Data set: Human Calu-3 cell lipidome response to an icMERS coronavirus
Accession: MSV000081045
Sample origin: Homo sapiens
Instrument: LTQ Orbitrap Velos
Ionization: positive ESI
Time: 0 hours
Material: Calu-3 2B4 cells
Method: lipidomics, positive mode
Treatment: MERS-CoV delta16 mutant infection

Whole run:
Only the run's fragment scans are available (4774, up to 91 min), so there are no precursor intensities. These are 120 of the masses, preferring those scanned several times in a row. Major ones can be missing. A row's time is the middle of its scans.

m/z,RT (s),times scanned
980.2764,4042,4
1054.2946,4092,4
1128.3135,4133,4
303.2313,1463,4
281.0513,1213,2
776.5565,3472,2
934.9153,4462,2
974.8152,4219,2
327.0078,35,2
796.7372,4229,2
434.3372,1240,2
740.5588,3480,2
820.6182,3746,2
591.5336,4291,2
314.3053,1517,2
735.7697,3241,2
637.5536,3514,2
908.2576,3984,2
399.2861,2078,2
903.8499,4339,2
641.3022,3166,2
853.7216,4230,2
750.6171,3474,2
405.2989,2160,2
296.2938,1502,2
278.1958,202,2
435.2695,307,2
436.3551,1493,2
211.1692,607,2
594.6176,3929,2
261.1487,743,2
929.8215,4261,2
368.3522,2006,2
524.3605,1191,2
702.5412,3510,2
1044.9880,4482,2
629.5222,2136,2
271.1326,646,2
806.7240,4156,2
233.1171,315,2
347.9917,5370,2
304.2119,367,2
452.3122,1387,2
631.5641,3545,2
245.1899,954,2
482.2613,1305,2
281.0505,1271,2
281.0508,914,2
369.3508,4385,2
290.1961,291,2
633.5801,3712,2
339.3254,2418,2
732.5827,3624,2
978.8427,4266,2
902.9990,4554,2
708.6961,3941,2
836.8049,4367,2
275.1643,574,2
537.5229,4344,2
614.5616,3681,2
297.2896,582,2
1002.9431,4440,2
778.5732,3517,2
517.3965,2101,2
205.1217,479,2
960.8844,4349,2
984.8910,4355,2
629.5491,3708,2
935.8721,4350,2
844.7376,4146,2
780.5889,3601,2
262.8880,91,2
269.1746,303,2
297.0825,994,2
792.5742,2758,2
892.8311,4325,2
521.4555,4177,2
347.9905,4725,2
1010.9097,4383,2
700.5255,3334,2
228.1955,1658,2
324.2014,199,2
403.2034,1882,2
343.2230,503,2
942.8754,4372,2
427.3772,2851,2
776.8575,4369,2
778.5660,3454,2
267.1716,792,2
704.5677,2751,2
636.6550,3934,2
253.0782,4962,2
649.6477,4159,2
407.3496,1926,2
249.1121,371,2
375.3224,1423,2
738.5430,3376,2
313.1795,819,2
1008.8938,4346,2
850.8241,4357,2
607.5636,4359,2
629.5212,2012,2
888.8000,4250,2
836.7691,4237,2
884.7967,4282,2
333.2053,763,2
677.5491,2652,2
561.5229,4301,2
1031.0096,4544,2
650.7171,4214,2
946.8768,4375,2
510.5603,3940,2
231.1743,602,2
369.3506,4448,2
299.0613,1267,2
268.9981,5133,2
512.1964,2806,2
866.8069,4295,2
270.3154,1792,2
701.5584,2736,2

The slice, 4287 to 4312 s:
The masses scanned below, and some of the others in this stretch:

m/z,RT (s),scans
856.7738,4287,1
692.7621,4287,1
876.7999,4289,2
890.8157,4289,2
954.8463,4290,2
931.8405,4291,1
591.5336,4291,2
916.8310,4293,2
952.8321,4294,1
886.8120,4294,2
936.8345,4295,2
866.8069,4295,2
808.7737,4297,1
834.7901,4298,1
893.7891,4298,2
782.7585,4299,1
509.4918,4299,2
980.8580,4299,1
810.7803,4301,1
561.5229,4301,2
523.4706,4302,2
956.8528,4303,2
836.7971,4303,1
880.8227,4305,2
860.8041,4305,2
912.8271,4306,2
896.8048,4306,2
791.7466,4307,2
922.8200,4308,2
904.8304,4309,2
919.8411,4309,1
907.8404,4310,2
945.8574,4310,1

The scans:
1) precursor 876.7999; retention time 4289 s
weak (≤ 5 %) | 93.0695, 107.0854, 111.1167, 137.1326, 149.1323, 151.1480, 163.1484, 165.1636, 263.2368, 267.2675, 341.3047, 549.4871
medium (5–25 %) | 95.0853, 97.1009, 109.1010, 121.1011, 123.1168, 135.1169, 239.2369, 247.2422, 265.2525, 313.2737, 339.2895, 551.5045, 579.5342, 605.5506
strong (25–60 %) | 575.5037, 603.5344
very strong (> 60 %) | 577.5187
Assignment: Lipid: TG 52:2 (C55H102O6, [M+NH4]+). Only the total of carbons and double bonds is known.
Annotated peaks:
605.5506 = C39H73O4+
603.5344 = C39H71O4+
579.5342 = C37H71O4+
577.5187 = C37H69O4+
575.5037 = C37H67O4+
551.5045 = C35H67O4+
339.2895 = C21H39O3+
313.2737 = C19H37O3+
265.2525 = C18H33O+
247.2422 = C18H31+
239.2369 = C16H31O+
149.1323 = C11H17+
137.1326 = C10H17+
135.1169 = C10H15+
123.1168 = C9H15+
121.1011 = C9H13+
109.1010 = C8H13+
97.1009 = C7H13+
95.0853 = C7H11+

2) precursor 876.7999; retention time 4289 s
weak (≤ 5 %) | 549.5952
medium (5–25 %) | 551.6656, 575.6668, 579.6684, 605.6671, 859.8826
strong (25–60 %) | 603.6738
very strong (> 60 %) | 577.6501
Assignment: Ion formula probably C55H106NO6+. Estimated probability 0.56.

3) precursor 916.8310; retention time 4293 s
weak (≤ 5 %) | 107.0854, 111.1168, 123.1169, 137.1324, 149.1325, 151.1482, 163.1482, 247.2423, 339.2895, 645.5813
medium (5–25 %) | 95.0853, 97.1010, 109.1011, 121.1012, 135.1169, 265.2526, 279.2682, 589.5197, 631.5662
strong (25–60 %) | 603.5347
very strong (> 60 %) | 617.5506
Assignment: [M+NH4]+ of TG 55:3, C58H106O6 (rule-based lipid annotation). Sum composition; the individual chains are not resolved.
Annotated peaks:
631.5662 = C41H75O4+
617.5506 = C40H73O4+
603.5347 = C39H71O4+
589.5197 = C38H69O4+
339.2895 = C21H39O3+
279.2682 = C19H35O+
265.2526 = C18H33O+
247.2423 = C18H31+
149.1325 = C11H17+
135.1169 = C10H15+
123.1169 = C9H15+
121.1012 = C9H13+
111.1168 = C8H15+
109.1011 = C8H13+
97.1010 = C7H13+
95.0853 = C7H11+

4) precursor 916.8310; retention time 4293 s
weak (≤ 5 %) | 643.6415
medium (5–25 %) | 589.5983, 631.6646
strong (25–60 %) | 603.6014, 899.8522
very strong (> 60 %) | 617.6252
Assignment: Ion formula probably C58H110NO6+.
Annotated peaks:
617.6252 = C42H81O2+

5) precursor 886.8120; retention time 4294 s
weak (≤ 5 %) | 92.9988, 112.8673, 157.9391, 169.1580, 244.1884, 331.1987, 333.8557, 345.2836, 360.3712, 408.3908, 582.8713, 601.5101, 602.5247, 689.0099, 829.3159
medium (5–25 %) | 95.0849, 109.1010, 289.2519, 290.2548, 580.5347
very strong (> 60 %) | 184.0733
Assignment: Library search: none. Formula: undetermined. Fragments with one fitting formula: 109.1010 C8H13+, 95.0849 C7H11+.

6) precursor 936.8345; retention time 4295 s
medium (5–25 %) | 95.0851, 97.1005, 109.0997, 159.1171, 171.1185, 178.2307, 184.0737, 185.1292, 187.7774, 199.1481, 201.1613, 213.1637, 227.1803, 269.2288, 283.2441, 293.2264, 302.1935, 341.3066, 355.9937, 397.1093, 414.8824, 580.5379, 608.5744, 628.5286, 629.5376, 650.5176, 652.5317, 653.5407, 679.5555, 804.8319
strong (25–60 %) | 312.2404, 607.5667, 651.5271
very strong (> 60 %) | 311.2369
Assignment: Ion formula probably C61H110NO5+. A better scan would help confirm this. Estimated probability 0.71.
Annotated peaks:
804.8319 = C57H106N+
652.5317 = C42H70NO4+
629.5376 = C40H71NO4+•
628.5286 = C40H70NO4+
608.5744 = C42H74NO+
607.5667 = C39H75O4+
341.3066 = C24H39N+•
311.2369 = C22H31O+
293.2264 = C22H29+
227.1803 = C17H23+
213.1637 = C16H21+
199.1481 = C15H19+
159.1171 = C12H15+
97.1005 = C7H13+
95.0851 = C7H11+

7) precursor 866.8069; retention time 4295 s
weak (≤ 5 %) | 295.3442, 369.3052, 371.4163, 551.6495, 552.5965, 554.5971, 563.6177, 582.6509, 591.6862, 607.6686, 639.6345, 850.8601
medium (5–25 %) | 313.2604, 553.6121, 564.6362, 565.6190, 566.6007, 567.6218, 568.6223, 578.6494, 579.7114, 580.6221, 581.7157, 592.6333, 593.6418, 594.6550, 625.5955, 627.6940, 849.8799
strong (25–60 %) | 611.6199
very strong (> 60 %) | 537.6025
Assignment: Ion formula probably C54H106NO6+. What was isolated is the M+2 isotope of that ion.

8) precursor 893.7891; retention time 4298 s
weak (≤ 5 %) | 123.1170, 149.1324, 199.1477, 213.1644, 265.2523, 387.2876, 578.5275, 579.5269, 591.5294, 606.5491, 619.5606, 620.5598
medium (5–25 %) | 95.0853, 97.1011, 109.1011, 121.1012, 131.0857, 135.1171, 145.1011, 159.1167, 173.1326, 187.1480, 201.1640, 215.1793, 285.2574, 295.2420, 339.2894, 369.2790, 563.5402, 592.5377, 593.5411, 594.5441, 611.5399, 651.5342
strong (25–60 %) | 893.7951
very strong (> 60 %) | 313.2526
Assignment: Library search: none. Formula: undetermined. Fragments with one fitting formula: 173.1326 C13H17+, 159.1167 C12H15+, 145.1011 C11H13+, 135.1171 C10H15+, 131.0857 C10H11+, 121.1012 C9H13+, 109.1011 C8H13+, 97.1011 C7H13+, 95.0853 C7H11+.

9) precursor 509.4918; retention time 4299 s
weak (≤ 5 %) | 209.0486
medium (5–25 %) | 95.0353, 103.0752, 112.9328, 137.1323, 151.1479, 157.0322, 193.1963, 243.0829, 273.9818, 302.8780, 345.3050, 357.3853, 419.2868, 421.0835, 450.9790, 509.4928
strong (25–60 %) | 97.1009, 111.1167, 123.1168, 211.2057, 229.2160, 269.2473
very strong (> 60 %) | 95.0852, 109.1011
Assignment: Ion formula probably C33H65O3+. Estimated probability 0.81.
Annotated peaks:
509.4928 = C33H65O3+ precursor
269.2473 = C17H33O2+
229.2160 = C14H29O2+
211.2057 = C14H27O+
151.1479 = C11H19+
137.1323 = C10H17+
123.1168 = C9H15+
111.1167 = C8H15+
109.1011 = C8H13+
103.0752 = C5H11O2+
97.1009 = C7H13+
95.0852 = C7H11+

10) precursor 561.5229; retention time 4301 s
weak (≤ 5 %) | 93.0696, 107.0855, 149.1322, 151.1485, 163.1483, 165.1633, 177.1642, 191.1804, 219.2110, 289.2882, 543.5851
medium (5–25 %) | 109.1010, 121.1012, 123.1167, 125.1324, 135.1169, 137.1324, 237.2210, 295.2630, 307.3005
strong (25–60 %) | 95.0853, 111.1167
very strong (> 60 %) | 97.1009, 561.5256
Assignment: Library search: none. Formula candidates: C37H69O3+, score 0.89. Under C37H69O3+: fragments: 307.3005 C21H39O+, 295.2630 C19H35O2+, 289.2882 C21H37+, 237.2210 C16H29O+, 219.2110 C16H27+, 163.1483 C12H19+, 149.1322 C11H17+, 137.1324 C10H17+, 135.1169 C10H15+, 125.1324 C9H17+, 123.1167 C9H15+, 121.1012 C9H13+, 111.1167 C8H15+, 109.1010 C8H13+, 107.0855 C8H11+, 97.1009 C7H13+, 95.0853 C7H11+.

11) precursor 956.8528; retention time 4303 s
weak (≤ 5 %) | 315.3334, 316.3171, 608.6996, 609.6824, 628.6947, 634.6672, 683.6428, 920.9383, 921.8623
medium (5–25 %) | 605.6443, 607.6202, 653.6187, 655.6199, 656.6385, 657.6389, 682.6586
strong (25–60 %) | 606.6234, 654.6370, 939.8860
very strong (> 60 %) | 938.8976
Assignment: Ion formula probably C61H112NO6+. What was isolated is the M+2 isotope of that ion.

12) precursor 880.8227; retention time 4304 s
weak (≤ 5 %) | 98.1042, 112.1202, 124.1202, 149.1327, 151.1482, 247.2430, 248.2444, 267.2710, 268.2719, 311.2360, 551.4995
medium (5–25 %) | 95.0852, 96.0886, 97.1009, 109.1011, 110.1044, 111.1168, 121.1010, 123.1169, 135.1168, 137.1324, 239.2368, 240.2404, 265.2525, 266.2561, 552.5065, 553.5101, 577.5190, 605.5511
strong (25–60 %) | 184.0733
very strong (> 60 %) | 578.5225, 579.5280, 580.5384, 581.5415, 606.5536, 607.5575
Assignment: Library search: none. Formula: undetermined. Fragments with one fitting formula: 137.1324 C10H17+, 135.1168 C10H15+, 123.1169 C9H15+, 121.1010 C9H13+, 111.1168 C8H15+, 109.1011 C8H13+, 97.1009 C7H13+, 95.0852 C7H11+.

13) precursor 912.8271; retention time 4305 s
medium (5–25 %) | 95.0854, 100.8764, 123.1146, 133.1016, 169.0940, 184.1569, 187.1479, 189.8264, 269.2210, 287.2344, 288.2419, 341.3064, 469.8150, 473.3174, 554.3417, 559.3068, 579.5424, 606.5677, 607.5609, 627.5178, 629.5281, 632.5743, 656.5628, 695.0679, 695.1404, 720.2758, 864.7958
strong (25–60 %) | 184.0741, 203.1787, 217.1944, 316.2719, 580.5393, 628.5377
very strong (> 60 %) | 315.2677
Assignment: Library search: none. Formula: undetermined. Fragments with one fitting formula: 133.1016 C10H13+, 95.0854 C7H11+.

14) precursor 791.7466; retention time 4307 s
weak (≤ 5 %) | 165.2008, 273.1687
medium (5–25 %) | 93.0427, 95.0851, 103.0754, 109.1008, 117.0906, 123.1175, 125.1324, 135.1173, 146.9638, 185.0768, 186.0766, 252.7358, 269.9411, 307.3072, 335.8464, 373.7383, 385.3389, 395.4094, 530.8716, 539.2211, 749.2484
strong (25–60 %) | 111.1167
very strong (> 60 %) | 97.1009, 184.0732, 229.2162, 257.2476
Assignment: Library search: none. Formula: undetermined. Fragments with one fitting formula: 135.1173 C10H15+, 125.1324 C9H17+, 111.1167 C8H15+, 109.1008 C8H13+, 103.0754 C5H11O2+, 97.1009 C7H13+, 95.0851 C7H11+.

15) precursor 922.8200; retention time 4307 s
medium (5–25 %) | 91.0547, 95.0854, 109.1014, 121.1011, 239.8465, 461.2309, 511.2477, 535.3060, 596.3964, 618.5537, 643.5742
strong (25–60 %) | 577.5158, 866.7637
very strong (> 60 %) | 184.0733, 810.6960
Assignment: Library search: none. Formula: undetermined. Fragments with one fitting formula: 121.1011 C9H13+, 109.1014 C8H13+, 95.0854 C7H11+, 91.0547 C7H7+.

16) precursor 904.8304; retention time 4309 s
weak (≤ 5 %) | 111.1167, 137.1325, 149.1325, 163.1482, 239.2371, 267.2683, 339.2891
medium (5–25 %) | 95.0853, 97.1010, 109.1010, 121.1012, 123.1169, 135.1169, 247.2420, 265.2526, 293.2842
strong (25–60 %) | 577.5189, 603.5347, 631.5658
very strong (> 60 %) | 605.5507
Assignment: Level 3: TG 54:2 | C57H106O6 | [M+NH4]+.
Annotated peaks:
631.5658 = C41H75O4+
605.5507 = C39H73O4+
603.5347 = C39H71O4+
577.5189 = C37H69O4+
293.2842 = C20H37O+
265.2526 = C18H33O+
247.2420 = C18H31+
135.1169 = C10H15+
123.1169 = C9H15+
121.1012 = C9H13+
111.1167 = C8H15+
109.1010 = C8H13+
97.1010 = C7H13+
95.0853 = C7H11+

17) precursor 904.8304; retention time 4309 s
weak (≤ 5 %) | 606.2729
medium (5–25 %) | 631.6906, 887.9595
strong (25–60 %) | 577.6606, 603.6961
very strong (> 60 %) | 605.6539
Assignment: Composition C57H110NO6+; not identified further. A better scan would help confirm this.

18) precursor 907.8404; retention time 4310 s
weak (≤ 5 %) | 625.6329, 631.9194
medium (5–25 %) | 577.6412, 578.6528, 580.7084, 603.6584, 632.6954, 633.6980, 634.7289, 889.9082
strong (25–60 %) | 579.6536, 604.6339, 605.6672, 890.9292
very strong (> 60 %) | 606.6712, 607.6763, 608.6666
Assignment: Ion formula probably C56H111N2O6+. This ion alone may not settle the call.

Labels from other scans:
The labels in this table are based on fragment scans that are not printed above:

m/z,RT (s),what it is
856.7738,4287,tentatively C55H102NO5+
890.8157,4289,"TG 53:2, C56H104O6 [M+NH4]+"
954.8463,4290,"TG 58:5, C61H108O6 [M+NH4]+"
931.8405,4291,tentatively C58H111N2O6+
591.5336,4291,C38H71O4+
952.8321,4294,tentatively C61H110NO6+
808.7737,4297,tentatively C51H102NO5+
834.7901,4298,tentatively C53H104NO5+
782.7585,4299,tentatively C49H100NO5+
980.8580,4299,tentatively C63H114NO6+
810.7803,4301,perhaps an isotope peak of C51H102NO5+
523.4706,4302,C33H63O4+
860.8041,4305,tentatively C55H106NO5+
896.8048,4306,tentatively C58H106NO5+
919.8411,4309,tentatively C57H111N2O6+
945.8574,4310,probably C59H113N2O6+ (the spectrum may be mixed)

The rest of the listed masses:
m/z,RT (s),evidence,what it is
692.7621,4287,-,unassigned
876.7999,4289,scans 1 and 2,"TG 52:2, C55H102O6 [M+NH4]+"
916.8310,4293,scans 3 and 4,"TG 55:3, C58H106O6 [M+NH4]+"
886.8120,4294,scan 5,unassigned
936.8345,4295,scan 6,tentatively C61H110NO5+
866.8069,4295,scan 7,perhaps an isotope peak of C54H106NO6+
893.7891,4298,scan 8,unassigned
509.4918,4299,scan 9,tentatively C33H65O3+
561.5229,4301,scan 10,unassigned
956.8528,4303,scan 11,perhaps an isotope peak of C61H112NO6+
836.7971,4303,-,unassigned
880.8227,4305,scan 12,unassigned
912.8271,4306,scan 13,unassigned
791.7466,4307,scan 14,unassigned
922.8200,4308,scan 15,unassigned
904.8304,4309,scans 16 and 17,"TG 54:2, C57H106O6 [M+NH4]+"
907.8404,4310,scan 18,tentatively C56H111N2O6+